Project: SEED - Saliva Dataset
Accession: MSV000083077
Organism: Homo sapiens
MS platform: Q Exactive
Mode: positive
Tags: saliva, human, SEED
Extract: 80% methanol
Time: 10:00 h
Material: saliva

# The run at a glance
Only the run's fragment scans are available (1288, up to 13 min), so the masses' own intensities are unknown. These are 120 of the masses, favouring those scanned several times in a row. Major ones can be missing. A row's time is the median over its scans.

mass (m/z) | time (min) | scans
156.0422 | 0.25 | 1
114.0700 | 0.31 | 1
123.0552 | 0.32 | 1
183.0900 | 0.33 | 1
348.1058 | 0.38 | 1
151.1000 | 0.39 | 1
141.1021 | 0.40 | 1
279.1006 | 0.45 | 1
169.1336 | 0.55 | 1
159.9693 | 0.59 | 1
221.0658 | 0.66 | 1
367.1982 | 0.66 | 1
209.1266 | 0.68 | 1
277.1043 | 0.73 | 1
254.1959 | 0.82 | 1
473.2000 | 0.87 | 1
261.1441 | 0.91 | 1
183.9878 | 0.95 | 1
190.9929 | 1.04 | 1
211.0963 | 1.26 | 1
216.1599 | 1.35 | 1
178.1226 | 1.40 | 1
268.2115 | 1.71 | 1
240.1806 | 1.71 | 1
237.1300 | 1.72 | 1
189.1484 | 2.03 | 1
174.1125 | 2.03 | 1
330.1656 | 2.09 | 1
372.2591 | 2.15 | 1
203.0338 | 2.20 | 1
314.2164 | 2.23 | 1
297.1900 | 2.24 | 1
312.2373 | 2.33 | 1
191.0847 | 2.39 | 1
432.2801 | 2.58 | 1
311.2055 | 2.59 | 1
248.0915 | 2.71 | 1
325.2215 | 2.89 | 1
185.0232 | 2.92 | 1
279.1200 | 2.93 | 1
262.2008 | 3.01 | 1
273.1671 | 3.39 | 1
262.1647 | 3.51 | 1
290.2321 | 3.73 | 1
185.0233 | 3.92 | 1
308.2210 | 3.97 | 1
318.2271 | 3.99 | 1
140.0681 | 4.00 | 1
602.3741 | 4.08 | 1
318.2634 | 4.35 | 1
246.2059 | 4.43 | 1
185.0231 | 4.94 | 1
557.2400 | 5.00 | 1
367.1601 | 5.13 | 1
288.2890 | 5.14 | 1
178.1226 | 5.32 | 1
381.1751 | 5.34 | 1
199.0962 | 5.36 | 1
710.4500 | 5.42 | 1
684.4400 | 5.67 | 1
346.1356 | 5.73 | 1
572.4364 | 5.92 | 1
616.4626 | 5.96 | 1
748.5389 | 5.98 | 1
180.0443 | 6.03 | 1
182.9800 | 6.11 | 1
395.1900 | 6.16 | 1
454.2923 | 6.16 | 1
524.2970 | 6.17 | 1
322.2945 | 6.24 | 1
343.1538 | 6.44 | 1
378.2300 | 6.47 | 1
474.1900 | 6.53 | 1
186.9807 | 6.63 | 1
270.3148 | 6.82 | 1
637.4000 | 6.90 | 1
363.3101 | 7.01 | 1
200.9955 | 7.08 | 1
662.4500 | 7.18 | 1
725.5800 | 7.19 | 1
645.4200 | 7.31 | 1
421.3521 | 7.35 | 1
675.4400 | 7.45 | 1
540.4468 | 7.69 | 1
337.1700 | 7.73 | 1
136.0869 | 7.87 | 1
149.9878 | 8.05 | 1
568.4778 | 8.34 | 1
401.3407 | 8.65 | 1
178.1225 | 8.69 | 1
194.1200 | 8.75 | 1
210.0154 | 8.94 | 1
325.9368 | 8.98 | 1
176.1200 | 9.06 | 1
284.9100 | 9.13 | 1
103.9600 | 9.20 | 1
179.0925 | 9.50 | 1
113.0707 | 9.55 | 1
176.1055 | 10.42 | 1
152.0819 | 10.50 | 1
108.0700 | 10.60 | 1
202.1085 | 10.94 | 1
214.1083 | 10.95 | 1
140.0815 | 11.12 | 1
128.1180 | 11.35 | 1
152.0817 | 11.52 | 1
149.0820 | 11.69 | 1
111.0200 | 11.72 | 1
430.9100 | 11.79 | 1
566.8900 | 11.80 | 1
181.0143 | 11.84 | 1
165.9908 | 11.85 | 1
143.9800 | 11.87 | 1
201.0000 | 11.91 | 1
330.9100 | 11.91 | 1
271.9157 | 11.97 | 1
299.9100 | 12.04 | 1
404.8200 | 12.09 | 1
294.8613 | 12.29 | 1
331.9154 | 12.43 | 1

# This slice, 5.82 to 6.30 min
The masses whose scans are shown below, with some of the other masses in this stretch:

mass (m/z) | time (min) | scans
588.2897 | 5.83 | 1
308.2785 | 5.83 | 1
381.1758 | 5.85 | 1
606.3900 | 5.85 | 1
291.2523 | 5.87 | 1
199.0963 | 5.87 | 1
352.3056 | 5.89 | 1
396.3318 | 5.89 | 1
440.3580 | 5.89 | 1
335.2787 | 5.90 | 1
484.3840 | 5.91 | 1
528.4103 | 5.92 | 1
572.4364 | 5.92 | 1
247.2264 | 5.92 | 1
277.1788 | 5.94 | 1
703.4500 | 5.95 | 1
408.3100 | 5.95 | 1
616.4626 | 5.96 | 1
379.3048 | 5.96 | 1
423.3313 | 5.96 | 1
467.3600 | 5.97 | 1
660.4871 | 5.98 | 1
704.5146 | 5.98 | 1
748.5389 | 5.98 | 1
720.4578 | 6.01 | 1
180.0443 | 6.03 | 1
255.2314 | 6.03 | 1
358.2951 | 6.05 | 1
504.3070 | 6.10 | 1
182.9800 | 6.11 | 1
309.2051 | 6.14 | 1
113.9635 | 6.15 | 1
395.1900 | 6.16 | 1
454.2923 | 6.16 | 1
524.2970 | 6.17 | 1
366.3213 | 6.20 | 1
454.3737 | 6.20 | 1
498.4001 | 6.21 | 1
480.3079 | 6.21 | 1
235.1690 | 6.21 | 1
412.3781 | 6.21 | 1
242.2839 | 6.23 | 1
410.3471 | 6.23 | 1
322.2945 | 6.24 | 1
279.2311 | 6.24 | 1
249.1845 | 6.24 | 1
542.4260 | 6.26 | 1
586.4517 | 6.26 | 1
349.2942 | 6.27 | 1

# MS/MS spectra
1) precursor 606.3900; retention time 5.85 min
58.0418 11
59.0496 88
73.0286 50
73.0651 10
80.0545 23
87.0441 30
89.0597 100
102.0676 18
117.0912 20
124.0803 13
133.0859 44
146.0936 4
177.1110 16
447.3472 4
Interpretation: By mass alone: 117.0912 C6H13O2+, 89.0597 C4H9O2+, 87.0441 C4H7O2+, 73.0651 C4H9O+, 73.0286 C3H5O2+, 59.0496 C3H7O+. Possible markers: 89.0597 (polyethylene glycol unit).

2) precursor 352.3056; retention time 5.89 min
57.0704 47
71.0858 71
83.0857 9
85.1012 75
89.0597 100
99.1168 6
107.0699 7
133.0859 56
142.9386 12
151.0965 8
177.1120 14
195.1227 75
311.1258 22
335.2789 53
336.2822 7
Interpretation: Tentatively 2-[2-[2-(2-decoxyethoxy)ethoxy]ethoxy]ethanol, CCCCCCCCCCOCCOCCOCCOCCO or a related isomer (C18H38O5, [M+NH4]+). Confidence 0.57. Likely class: Organooxygen compounds.
Peak formulas, by exact mass:
57.0704 = C4H9+
71.0858 = C5H11+
83.0857 = C6H11+
85.1012 = C6H13+
99.1168 = C7H15+
107.0699 = C4H11O3+
151.0965 = C6H15O4+
195.1227 = C8H19O5+ (C10H23N lost)
335.2789 = C18H39O5+ (NH3 lost)

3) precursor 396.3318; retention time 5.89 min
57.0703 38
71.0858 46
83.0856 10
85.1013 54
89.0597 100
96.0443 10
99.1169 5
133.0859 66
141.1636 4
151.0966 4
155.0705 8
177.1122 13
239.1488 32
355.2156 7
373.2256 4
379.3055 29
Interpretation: Tentatively 2-[2-[2-[2-(2-decoxyethoxy)ethoxy]ethoxy]ethoxy]ethanol, CCCCCCCCCCOCCOCCOCCOCCOCCO or a related isomer (C20H42O6, [M+NH4]+). Confidence 0.52. Likely class: Organooxygen compounds.
Peak formulas, by exact mass:
57.0703 = C4H9+
71.0858 = C5H11+
83.0856 = C6H11+
85.1013 = C6H13+
89.0597 = C4H9O2+
99.1169 = C7H15+
133.0859 = C6H13O3+
141.1636 = C10H21+
151.0966 = C6H15O4+
155.0705 = C8H11O3+
177.1122 = C8H17O4+
239.1488 = C10H23O6+ (C10H23N lost)
379.3055 = C20H43O6+ (NH3 lost)

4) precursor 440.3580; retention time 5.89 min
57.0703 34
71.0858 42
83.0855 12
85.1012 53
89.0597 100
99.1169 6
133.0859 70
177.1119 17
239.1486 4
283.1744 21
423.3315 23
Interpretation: Tentatively CCCCCCCCCCOCCOCCOCCOCCOCCOCCO or a related isomer (C22H46O7, [M+NH4]+). Confidence 0.64. Likely class: Organooxygen compounds.
Peak formulas, by exact mass:
57.0703 = C4H9+
71.0858 = C5H11+
83.0855 = C6H11+
85.1012 = C6H13+
89.0597 = C4H9O2+
99.1169 = C7H15+
133.0859 = C6H13O3+
177.1119 = C8H17O4+
239.1486 = C10H23O6+
283.1744 = C12H27O7+ (C10H23N lost)
423.3315 = C22H47O7+ (NH3 lost)

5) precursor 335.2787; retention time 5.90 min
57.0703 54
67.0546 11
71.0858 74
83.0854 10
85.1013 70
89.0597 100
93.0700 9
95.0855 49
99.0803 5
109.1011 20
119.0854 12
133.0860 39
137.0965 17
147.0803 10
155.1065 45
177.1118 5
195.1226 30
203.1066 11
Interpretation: Comes out with scan 2, and the two masses fit one molecule, C18H38O5, as [M+NH4]+ there and [M+H]+ here. Tentatively 2-[2-[2-(2-decoxyethoxy)ethoxy]ethoxy]ethanol, CCCCCCCCCCOCCOCCOCCOCCO or a related isomer (C18H38O5, [M+H]+). Confidence 0.65. Likely class: Organooxygen compounds.
Peak formulas, by exact mass:
57.0703 = C4H9+
67.0546 = C5H7+
71.0858 = C5H11+
83.0854 = C6H11+
85.1013 = C6H13+
93.0700 = C7H9+
95.0855 = C7H11+
99.0803 = C6H11O+
109.1011 = C8H13+
119.0854 = C9H11+
137.0965 = C9H13O+
155.1065 = C9H15O2+
195.1226 = C8H19O5+ (C10H20 lost)

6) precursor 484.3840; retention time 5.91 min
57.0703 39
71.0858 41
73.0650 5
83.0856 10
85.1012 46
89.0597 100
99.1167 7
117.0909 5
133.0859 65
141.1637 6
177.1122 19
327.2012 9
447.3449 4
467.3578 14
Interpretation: Tentatively CCCCCCCCCCOCCOCCOCCOCCOCCOCCOCCO or a related isomer (C24H50O8, [M+NH4]+). Confidence 0.68. Likely class: Organooxygen compounds.
Peak formulas, by exact mass:
57.0703 = C4H9+
71.0858 = C5H11+
73.0650 = C4H9O+
83.0856 = C6H11+
85.1012 = C6H13+
89.0597 = C4H9O2+
99.1167 = C7H15+
117.0909 = C6H13O2+
133.0859 = C6H13O3+
141.1637 = C10H21+
177.1122 = C8H17O4+
327.2012 = C14H31O8+ (C10H23N lost)
467.3578 = C24H51O8+ (NH3 lost)

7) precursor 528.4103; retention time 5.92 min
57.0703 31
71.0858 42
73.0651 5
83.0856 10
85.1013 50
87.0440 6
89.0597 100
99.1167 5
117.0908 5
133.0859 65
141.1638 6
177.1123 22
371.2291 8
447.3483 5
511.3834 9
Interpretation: [M+NH4]+ of C26H54O9; probably CCCCCCCCCCOCCOCCOCCOCCOCCOCCOCCOCCO or a near isomer. Confidence 0.71. Likely class: Organooxygen compounds.
Peak formulas, by exact mass:
57.0703 = C4H9+
71.0858 = C5H11+
73.0651 = C4H9O+
83.0856 = C6H11+
85.1013 = C6H13+
87.0440 = C4H7O2+
89.0597 = C4H9O2+
99.1167 = C7H15+
117.0908 = C6H13O2+
133.0859 = C6H13O3+
141.1638 = C10H21+
177.1123 = C8H17O4+
371.2291 = C16H35O9+ (C10H23N lost)
511.3834 = C26H55O9+ (NH3 lost)

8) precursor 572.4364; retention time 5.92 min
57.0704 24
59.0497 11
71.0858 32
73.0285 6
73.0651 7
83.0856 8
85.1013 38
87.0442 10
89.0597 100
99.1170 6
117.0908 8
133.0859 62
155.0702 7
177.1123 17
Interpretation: Tentatively CCCCCCCCCCOCCOCCOCCOCCOCCOCCOCCOCCOCCO or a related isomer (C28H58O10, [M+NH4]+). Confidence 0.53. Likely class: Organooxygen compounds.
Peak formulas, by exact mass:
57.0704 = C4H9+
59.0497 = C3H7O+
71.0858 = C5H11+
73.0285 = C3H5O2+
73.0651 = C4H9O+
83.0856 = C6H11+
85.1013 = C6H13+
87.0442 = C4H7O2+
89.0597 = C4H9O2+
99.1170 = C7H15+
117.0908 = C6H13O2+
133.0859 = C6H13O3+
155.0702 = C8H11O3+
177.1123 = C8H17O4+

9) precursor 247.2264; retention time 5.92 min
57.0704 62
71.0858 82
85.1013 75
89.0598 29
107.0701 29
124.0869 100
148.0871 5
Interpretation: Ion formula C14H31O3+; adduct and structure open. Confidence 0.99. Likely class: Organooxygen compounds.
Peak formulas, by exact mass:
57.0704 = C4H9+ (C10H22O3 lost)
71.0858 = C5H11+ (C9H20O3 lost)
85.1013 = C6H13+ (C8H18O3 lost)
107.0701 = C4H11O3+ (C10H20 lost)

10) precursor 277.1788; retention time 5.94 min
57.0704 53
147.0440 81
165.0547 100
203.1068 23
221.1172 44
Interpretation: [M+H]+ of C17H24O3, probably 3,5-Di-tert-butyl-4-hydroxycinnamic acid, (E)-, CC(C)(C)c1cc(C=CC(=O)O)cc(C(C)(C)C)c1O. Confidence 0.71. Likely class: Cinnamic acids and derivatives.
Candidates for C17H24O3 [M+H]+, with the chance of each:
3,5-Di-tert-butyl-4-hydroxycinnamic acid, (E)-, CC(C)(C)c1cc(C=CC(=O)O)cc(C(C)(C)C)c1O (0.71)
6,8-ditert-butyl-2-hydroxy-2,3-dihydrochromen-4-one, CC(C)(C)c1cc2c(c(C(C)(C)C)c1)OC(O)CC2=O (0.04)
not listed (0.25)
Peak formulas, by exact mass:
57.0704 = C4H9+ from *C(C)(C)C
147.0440 = C9H7O2+ coumaroyl acylium
165.0547 = C9H9O3+ (C8H16 lost)
203.1068 = C13H15O2+ (C4H10O lost)
221.1172 = C13H17O3+ from *c1cc(C=CC(=O)O)cc(C(C)(C)C)c1O

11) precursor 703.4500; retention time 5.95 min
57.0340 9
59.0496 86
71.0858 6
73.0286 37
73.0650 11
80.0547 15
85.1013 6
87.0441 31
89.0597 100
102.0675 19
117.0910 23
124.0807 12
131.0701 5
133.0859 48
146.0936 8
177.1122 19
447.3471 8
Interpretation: By mass alone: 89.0597 C4H9O2+, 87.0441 C4H7O2+, 85.1013 C6H13+, 73.0650 C4H9O+, 73.0286 C3H5O2+, 71.0858 C5H11+, 59.0496 C3H7O+, 57.0340 C3H5O+. Possible markers: 89.0597 (polyethylene glycol unit).

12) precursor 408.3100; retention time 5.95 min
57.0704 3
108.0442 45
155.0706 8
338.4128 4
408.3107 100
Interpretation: C24H42NO4+; most likely C24H41NO4 as [M+H]+. No structure assigned. Confidence 0.71.
Candidates, with the chance of each:
Diisooctyl phthalate, CC(C)CCCCCOC(=O)c1ccccc1C(=O)OCCCCCC(C)C as [M+NH4]+ (0.05)
Dioctyl Phthalate, CCCCCCCCOC(=O)c1ccccc1C(=O)OCCCCCCCC as [M+NH4]+ (0.05)
N-[4-[2-(2-dodecoxyethoxy)ethoxy]phenyl]acetamide, CCCCCCCCCCCCOCCOCCOc1ccc(NC(C)=O)cc1 as [M+H]+ (0.05)
not listed (0.85)
Peak formulas, by exact mass:
57.0704 = C4H9+
108.0442 = C6H6NO+
155.0706 = C8H11O3+
408.3107 = precursor

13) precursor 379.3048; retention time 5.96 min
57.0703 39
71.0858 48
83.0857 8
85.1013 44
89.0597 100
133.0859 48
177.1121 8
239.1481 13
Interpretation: Appears at about the same time as scan 3, and together they fit one molecule, C20H42O6, as [M+NH4]+ there and [M+H]+ here. Tentatively 2-[2-[2-[2-(2-decoxyethoxy)ethoxy]ethoxy]ethoxy]ethanol, CCCCCCCCCCOCCOCCOCCOCCOCCO or a related isomer (C20H42O6, [M+H]+). Confidence 0.63. Likely class: Organooxygen compounds.
Peak formulas, by exact mass:
57.0703 = C4H9+
71.0858 = C5H11+
83.0857 = C6H11+
85.1013 = C6H13+
89.0597 = C4H9O2+
133.0859 = C6H13O3+
177.1121 = C8H17O4+
239.1481 = C10H23O6+ (C10H20 lost)

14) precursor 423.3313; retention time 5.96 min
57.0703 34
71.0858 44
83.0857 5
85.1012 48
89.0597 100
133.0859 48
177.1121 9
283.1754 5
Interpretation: Appears at about the same time as scan 4, and the two masses fit one molecule, C22H46O7, as [M+NH4]+ there and [M+H]+ here. Tentatively CCCCCCCCCCOCCOCCOCCOCCOCCOCCO or a related isomer (C22H46O7, [M+H]+). Confidence 0.60. Likely class: Organooxygen compounds.
Peak formulas, by exact mass:
57.0703 = C4H9+
71.0858 = C5H11+
83.0857 = C6H11+
85.1012 = C6H13+
89.0597 = C4H9O2+
133.0859 = C6H13O3+
177.1121 = C8H17O4+
283.1754 = C12H27O7+ (C10H20 lost)

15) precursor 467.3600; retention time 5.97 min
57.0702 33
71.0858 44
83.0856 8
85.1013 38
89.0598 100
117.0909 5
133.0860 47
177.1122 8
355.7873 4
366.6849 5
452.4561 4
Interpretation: Comes out with scan 6, and the two masses fit one molecule, C24H50O8, as [M+NH4]+ there and [M+H]+ here. Tentatively CCCCCCCCCCOCCOCCOCCOCCOCCOCCOCCO or a related isomer (C24H50O8, [M+H]+). Confidence 0.56. Likely class: Organooxygen compounds.
Peak formulas, by exact mass:
57.0702 = C4H9+
71.0858 = C5H11+
83.0856 = C6H11+
85.1013 = C6H13+
89.0598 = C4H9O2+
117.0909 = C6H13O2+
133.0860 = C6H13O3+
177.1122 = C8H17O4+

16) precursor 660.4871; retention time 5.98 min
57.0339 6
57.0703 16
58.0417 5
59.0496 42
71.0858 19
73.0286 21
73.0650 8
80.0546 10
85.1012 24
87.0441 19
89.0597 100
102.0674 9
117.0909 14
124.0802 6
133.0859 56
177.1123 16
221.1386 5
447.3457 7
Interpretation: Tentatively CCCCCCCCCCOCCOCCOCCOCCOCCOCCOCCOCCOCCOCCOCCO or a related isomer (C32H66O12, [M+NH4]+). Confidence 0.58. Likely class: Organooxygen compounds.
Peak formulas, by exact mass:
57.0339 = C3H5O+
57.0703 = C4H9+
59.0496 = C3H7O+
71.0858 = C5H11+
73.0286 = C3H5O2+
73.0650 = C4H9O+
85.1012 = C6H13+
87.0441 = C4H7O2+
89.0597 = C4H9O2+
117.0909 = C6H13O2+
133.0859 = C6H13O3+
177.1123 = C8H17O4+
221.1386 = C10H21O5+

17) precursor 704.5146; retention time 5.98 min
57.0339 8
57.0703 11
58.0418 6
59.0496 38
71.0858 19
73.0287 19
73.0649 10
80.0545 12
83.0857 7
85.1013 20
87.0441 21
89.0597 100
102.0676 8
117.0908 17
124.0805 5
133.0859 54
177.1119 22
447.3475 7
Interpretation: C34H74NO13+; most likely C34H70O13 as [M+NH4]+. No structure assigned. Confidence 0.92. Likely class: Organooxygen compounds. This scan alone may not settle the call.
Candidates for C34H70O13 [M+NH4]+, with the chance of each:
CCCCCCCCCCOCCOCCOCCOCCOCCOCCOCCOCCOCCOCCOCCOCCO (0.48)
not listed (0.52)
Peak formulas, by exact mass:
57.0339 = C3H5O+
57.0703 = C4H9+
59.0496 = C3H7O+
71.0858 = C5H11+
73.0287 = C3H5O2+
73.0649 = C4H9O+
83.0857 = C6H11+
85.1013 = C6H13+
87.0441 = C4H7O2+
89.0597 = C4H9O2+
117.0908 = C6H13O2+
133.0859 = C6H13O3+
177.1119 = C8H17O4+

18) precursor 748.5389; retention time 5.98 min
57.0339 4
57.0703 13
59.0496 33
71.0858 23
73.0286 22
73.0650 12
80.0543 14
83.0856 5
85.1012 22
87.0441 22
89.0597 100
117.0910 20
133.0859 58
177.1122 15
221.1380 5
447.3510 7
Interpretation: Tentatively CCCCCCCCCCOCCOCCOCCOCCOCCOCCOCCOCCOCCOCCOCCOCCOCCO or a related isomer (C36H74O14, [M+NH4]+). Confidence 0.58. Likely class: Organooxygen compounds.
Peak formulas, by exact mass:
57.0339 = C3H5O+
57.0703 = C4H9+
59.0496 = C3H7O+
71.0858 = C5H11+
73.0286 = C3H5O2+
73.0650 = C4H9O+
83.0856 = C6H11+
85.1012 = C6H13+
87.0441 = C4H7O2+
89.0597 = C4H9O2+
117.0910 = C6H13O2+
133.0859 = C6H13O3+
177.1122 = C8H17O4+
221.1380 = C10H21O5+

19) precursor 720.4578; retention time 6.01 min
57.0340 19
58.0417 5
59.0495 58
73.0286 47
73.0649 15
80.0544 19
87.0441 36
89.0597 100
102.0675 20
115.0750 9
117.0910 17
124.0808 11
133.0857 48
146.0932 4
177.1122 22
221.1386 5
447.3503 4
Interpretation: By mass alone: 89.0597 C4H9O2+, 87.0441 C4H7O2+, 73.0649 C4H9O+, 73.0286 C3H5O2+, 59.0495 C3H7O+, 57.0340 C3H5O+. Possible markers: 89.0597 (polyethylene glycol unit).

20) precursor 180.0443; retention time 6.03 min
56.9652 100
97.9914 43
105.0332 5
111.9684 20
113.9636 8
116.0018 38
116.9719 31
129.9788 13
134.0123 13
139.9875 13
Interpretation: Likely calcium adduct ion: CaC6H10N3O+. Confidence 0.52.

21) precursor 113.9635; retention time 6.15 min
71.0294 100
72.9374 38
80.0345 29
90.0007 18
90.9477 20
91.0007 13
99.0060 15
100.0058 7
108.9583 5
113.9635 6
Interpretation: Likely iron adduct ion: FeC2H4NO+. This scan alone may not settle the call. Confidence 0.95.

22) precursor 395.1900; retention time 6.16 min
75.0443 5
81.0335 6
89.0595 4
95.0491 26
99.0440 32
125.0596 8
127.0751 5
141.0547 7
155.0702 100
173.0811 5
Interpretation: C17H31O10+; most likely C17H30O10 as [M+H]+. No structure assigned. Confidence 0.78.
Candidates for C17H30O10 [M+H]+, with the chance of each:
COCC1OC(OC2C3COC(O3)C(OC)C2OC)C(OC)C(OC)C1O (in silico) (0.10)
COCC1OC(OC2C3COC(O3)C(O)C2OC)C(OC)C(OC)C1OC (in silico) (0.03)
COCC1OC(OC2C=C(OC)C(O)OC2CO)C(OC)C(OC)C1OC (0.03)
COCC1OC(OC2C3COC(O3)C(OC)C2OC)C(O)C(OC)C1OC (in silico) (0.03)
not listed (0.81)
Peak formulas, by exact mass:
75.0443 = C3H7O2+
81.0335 = C5H5O+
89.0595 = C4H9O2+
95.0491 = C6H7O+
99.0440 = C5H7O2+
125.0596 = C7H9O2+
127.0751 = C7H11O2+
141.0547 = C7H9O3+
155.0702 = C8H11O3+
173.0811 = C8H13O4+

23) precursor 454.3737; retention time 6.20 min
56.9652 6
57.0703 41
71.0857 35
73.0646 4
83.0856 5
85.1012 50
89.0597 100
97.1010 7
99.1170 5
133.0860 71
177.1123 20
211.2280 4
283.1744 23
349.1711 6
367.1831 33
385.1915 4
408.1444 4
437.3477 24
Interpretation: Tentatively CCCCCCCCCCCOCCOCCOCCOCCOCCOCCO or a related isomer (C23H48O7, [M+NH4]+). Confidence 0.65. Likely class: Organooxygen compounds.
Peak formulas, by exact mass:
57.0703 = C4H9+
71.0857 = C5H11+
73.0646 = C4H9O+
83.0856 = C6H11+
85.1012 = C6H13+
89.0597 = C4H9O2+
97.1010 = C7H13+
99.1170 = C7H15+
133.0860 = C6H13O3+
177.1123 = C8H17O4+
283.1744 = C12H27O7+ (C11H25N lost)
437.3477 = C23H49O7+ (NH3 lost)

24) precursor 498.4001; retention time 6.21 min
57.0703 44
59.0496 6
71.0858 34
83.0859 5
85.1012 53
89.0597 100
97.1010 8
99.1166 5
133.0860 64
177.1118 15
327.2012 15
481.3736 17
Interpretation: Tentatively CCCCCCCCCCCOCCOCCOCCOCCOCCOCCOCCO or a related isomer (C25H52O8, [M+NH4]+). Confidence 0.52. Likely class: Organooxygen compounds.
Peak formulas, by exact mass:
57.0703 = C4H9+
59.0496 = C3H7O+
71.0858 = C5H11+
83.0859 = C6H11+
85.1012 = C6H13+
89.0597 = C4H9O2+
97.1010 = C7H13+
99.1166 = C7H15+
133.0860 = C6H13O3+
177.1118 = C8H17O4+
327.2012 = C14H31O8+ (C11H25N lost)
481.3736 = C25H53O8+ (NH3 lost)

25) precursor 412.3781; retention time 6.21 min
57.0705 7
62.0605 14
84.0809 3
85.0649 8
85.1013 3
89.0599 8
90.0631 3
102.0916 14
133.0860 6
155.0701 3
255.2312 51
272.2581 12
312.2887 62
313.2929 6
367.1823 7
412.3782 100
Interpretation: C25H50NO3+; most likely C25H49NO3 as [M+H]+. No structure assigned. Confidence 0.86. Likely class: Fatty Acyls.
Candidates for C25H49NO3 [M+H]+, with the chance of each:
CCCCCCCCCCCCCC(=O)OCCN1C(C)(C)CC(O)CC1(C)C (in silico) (0.18)
not listed (0.82)
Peak formulas, by exact mass:
57.0705 = C4H9+
62.0605 = C2H8NO+
84.0809 = C5H10N+
85.0649 = C5H9O+
85.1013 = C6H13+
102.0916 = C5H12NO+
155.0701 = C8H11O3+
255.2312 = C16H31O2+ (C9H19NO lost)
272.2581 = C16H34NO2+ (C9H16O lost)
312.2887 = C19H38NO2+ (C6H12O lost)
412.3782 = precursor

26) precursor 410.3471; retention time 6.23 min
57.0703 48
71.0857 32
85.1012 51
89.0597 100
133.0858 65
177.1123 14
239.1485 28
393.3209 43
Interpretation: Tentatively 2-[2-[2-[2-(2-undecoxyethoxy)ethoxy]ethoxy]ethoxy]ethanol, CCCCCCCCCCCOCCOCCOCCOCCOCCO or a related isomer (C21H44O6, [M+NH4]+). Confidence 0.58. Likely class: Organooxygen compounds.
Peak formulas, by exact mass:
57.0703 = C4H9+
71.0857 = C5H11+
85.1012 = C6H13+
239.1485 = C10H23O6+ (C11H25N lost)
393.3209 = C21H45O6+ (NH3 lost)

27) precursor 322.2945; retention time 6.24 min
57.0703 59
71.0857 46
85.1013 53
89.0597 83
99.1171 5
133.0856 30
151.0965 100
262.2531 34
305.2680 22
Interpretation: [M+NH4]+ of C17H36O4; probably 2-[2-(2-undecoxyethoxy)ethoxy]ethanol, CCCCCCCCCCCOCCOCCOCCO or a near isomer. Confidence 0.72. Likely class: Organooxygen compounds.
Peak formulas, by exact mass:
57.0703 = C4H9+
71.0857 = C5H11+
85.1013 = C6H13+
99.1171 = C7H15+
151.0965 = C6H15O4+ (C11H25N lost)
305.2680 = C17H37O4+ (NH3 lost)

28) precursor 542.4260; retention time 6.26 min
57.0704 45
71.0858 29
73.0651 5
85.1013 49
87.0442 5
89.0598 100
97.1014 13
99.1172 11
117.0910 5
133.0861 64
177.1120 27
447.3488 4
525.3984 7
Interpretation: Tentatively CCCCCCCCCCCOCCOCCOCCOCCOCCOCCOCCOCCO or a related isomer (C27H56O9, [M+NH4]+). Confidence 0.61. Likely class: Organooxygen compounds.
Peak formulas, by exact mass:
57.0704 = C4H9+
71.0858 = C5H11+
73.0651 = C4H9O+
85.1013 = C6H13+
87.0442 = C4H7O2+
89.0598 = C4H9O2+
97.1014 = C7H13+
99.1172 = C7H15+
117.0910 = C6H13O2+
133.0861 = C6H13O3+
177.1120 = C8H17O4+
525.3984 = C27H57O9+ (NH3 lost)

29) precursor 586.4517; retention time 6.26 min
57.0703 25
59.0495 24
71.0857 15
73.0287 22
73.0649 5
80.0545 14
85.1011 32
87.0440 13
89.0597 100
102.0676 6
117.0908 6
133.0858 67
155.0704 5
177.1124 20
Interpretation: Tentatively CCCCCCCCCCCOCCOCCOCCOCCOCCOCCOCCOCCOCCO or a related isomer (C29H60O10, [M+NH4]+). Confidence 0.58. Likely class: Organooxygen compounds.
Peak formulas, by exact mass:
57.0703 = C4H9+
59.0495 = C3H7O+
71.0857 = C5H11+
73.0287 = C3H5O2+
73.0649 = C4H9O+
85.1011 = C6H13+
87.0440 = C4H7O2+
89.0597 = C4H9O2+
117.0908 = C6H13O2+
133.0858 = C6H13O3+
155.0704 = C8H11O3+
177.1124 = C8H17O4+

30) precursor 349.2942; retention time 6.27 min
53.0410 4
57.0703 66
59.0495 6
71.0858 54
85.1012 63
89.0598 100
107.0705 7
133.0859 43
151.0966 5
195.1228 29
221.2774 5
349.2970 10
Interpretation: [M+H]+ of C19H40O5; probably 2-[2-[2-(2-undecoxyethoxy)ethoxy]ethoxy]ethanol, CCCCCCCCCCCOCCOCCOCCOCCO or a near isomer. Confidence 0.72. Likely class: Organooxygen compounds.
Peak formulas, by exact mass:
57.0703 = C4H9+
59.0495 = C3H7O+
71.0858 = C5H11+
85.1012 = C6H13+
107.0705 = C4H11O3+
151.0966 = C6H15O4+ (C13H26O lost)
195.1228 = C8H19O5+ (C11H22 lost)
349.2970 = precursor

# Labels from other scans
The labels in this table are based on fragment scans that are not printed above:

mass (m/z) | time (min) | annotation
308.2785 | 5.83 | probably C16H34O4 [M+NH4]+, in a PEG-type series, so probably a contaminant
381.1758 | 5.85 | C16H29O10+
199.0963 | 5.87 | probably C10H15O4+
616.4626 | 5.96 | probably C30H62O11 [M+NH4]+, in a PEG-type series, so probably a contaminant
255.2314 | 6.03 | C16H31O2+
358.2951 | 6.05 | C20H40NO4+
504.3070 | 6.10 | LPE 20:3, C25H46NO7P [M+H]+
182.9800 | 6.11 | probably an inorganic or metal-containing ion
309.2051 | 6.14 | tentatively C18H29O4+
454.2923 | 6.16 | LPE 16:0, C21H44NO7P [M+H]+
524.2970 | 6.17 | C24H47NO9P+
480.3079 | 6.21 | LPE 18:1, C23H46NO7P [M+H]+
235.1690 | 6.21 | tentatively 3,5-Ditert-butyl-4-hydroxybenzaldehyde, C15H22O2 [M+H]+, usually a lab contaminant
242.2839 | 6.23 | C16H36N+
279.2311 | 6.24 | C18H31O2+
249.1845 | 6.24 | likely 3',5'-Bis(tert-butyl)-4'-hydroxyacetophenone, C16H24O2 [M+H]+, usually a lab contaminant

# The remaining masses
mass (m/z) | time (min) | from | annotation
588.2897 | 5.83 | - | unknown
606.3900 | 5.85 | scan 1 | unknown
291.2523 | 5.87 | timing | probably [M+H]+ of the molecule that gives 308.2785 (C16H34O4), in a PEG-type series, so probably a contaminant
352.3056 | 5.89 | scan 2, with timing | probably [M+NH4]+ of the molecule that gives 335.2787 (C18H38O5), usually a lab contaminant
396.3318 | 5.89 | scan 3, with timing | probably [M+NH4]+ of the molecule that gives 379.3048 (C20H42O6), usually a lab contaminant
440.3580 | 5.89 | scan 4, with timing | probably [M+NH4]+ of the molecule that gives 423.3313 (tentatively CCCCCCCCCCOCCOCCOCCOCCOCCOCCO or an isomer), usually a lab contaminant
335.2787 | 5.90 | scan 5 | tentatively 2-[2-[2-(2-decoxyethoxy)ethoxy]ethoxy]ethanol or an isomer, C18H38O5 [M+H]+, usually a lab contaminant
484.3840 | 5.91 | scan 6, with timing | probably [M+NH4]+ of the molecule that gives 467.3600 (tentatively CCCCCCCCCCOCCOCCOCCOCCOCCOCCOCCO or an isomer), usually a lab contaminant
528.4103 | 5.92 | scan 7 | likely CCCCCCCCCCOCCOCCOCCOCCOCCOCCOCCOCCO or an isomer, C26H54O9 [M+NH4]+, usually a lab contaminant
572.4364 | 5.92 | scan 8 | tentatively CCCCCCCCCCOCCOCCOCCOCCOCCOCCOCCOCCOCCO or an isomer, C28H58O10 [M+NH4]+, usually a lab contaminant
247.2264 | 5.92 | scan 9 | C14H31O3+, in a PEG-type series, so probably a contaminant
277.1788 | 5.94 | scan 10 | likely 3,5-Di-tert-butyl-4-hydroxycinnamic acid, (E)-, C17H24O3 [M+H]+, usually a lab contaminant
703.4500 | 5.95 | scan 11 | unknown
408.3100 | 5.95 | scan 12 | probably C24H41NO4 [M+H]+
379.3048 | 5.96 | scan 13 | tentatively 2-[2-[2-[2-(2-decoxyethoxy)ethoxy]ethoxy]ethoxy]ethanol or an isomer, C20H42O6 [M+H]+, usually a lab contaminant
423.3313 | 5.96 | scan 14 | tentatively CCCCCCCCCCOCCOCCOCCOCCOCCOCCO or an isomer, C22H46O7 [M+H]+, usually a lab contaminant
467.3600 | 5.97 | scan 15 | tentatively CCCCCCCCCCOCCOCCOCCOCCOCCOCCOCCO or an isomer, C24H50O8 [M+H]+, usually a lab contaminant
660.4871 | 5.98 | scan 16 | tentatively CCCCCCCCCCOCCOCCOCCOCCOCCOCCOCCOCCOCCOCCOCCO or an isomer, C32H66O12 [M+NH4]+, usually a lab contaminant
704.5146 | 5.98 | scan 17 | probably C34H70O13 [M+NH4]+, in a PEG-type series, so probably a contaminant
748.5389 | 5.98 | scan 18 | tentatively CCCCCCCCCCOCCOCCOCCOCCOCCOCCOCCOCCOCCOCCOCCOCCOCCO or an isomer, C36H74O14 [M+NH4]+, usually a lab contaminant
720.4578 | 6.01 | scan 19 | unknown
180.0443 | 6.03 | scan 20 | probably a calcium adduct ion
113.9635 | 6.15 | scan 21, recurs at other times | probably an iron adduct ion (perhaps background, or a peak's tail)
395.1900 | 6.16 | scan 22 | probably C17H30O10 [M+H]+
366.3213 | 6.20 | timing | probably [M+NH4]+ of the molecule that gives 349.2942 (C19H40O5), usually a lab contaminant
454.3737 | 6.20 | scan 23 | tentatively CCCCCCCCCCCOCCOCCOCCOCCOCCOCCO or an isomer, C23H48O7 [M+NH4]+, usually a lab contaminant
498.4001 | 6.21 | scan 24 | tentatively CCCCCCCCCCCOCCOCCOCCOCCOCCOCCOCCO or an isomer, C25H52O8 [M+NH4]+, usually a lab contaminant
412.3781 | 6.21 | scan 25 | probably C25H49NO3 [M+H]+
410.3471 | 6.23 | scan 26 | tentatively 2-[2-[2-[2-(2-undecoxyethoxy)ethoxy]ethoxy]ethoxy]ethanol or an isomer, C21H44O6 [M+NH4]+, usually a lab contaminant
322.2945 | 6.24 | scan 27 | likely 2-[2-(2-undecoxyethoxy)ethoxy]ethanol or an isomer, C17H36O4 [M+NH4]+, usually a lab contaminant
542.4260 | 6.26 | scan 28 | tentatively CCCCCCCCCCCOCCOCCOCCOCCOCCOCCOCCOCCO or an isomer, C27H56O9 [M+NH4]+, usually a lab contaminant
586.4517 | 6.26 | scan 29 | tentatively CCCCCCCCCCCOCCOCCOCCOCCOCCOCCOCCOCCOCCO or an isomer, C29H60O10 [M+NH4]+, usually a lab contaminant
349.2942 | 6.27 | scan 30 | likely 2-[2-[2-(2-undecoxyethoxy)ethoxy]ethoxy]ethanol or an isomer, C19H40O5 [M+H]+, usually a lab contaminant

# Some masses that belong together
- At 5.83 min, 2 masses probably come from one molecule, C16H34O4, in a PEG-type series, so probably a contaminant: 308.2785 [M+NH4]+ and 291.2523 [M+H]+.
- At 5.90 min, 2 masses probably come from one molecule, tentatively 2-[2-[2-(2-decoxyethoxy)ethoxy]ethoxy]ethanol or an isomer (C18H38O5), usually a lab contaminant: 335.2787 [M+H]+ and 352.3056 [M+NH4]+.
- At 5.96 min, 2 masses probably come from one molecule, tentatively 2-[2-[2-[2-(2-decoxyethoxy)ethoxy]ethoxy]ethoxy]ethanol or an isomer (C20H42O6), usually a lab contaminant: 379.3048 [M+H]+ and 396.3318 [M+NH4]+.
- At 5.96 min, 2 masses probably come from one molecule, tentatively CCCCCCCCCCOCCOCCOCCOCCOCCOCCO or an isomer (C22H46O7), usually a lab contaminant: 423.3313 [M+H]+ and 440.3580 [M+NH4]+.
- At 5.97 min, 2 masses probably come from one molecule, tentatively CCCCCCCCCCOCCOCCOCCOCCOCCOCCOCCO or an isomer (C24H50O8), usually a lab contaminant: 467.3600 [M+H]+ and 484.3840 [M+NH4]+.
- At 6.27 min, 2 masses probably come from one molecule, likely 2-[2-[2-(2-undecoxyethoxy)ethoxy]ethoxy]ethanol or an isomer (C19H40O5), usually a lab contaminant: 349.2942 [M+H]+ and 366.3213 [M+NH4]+.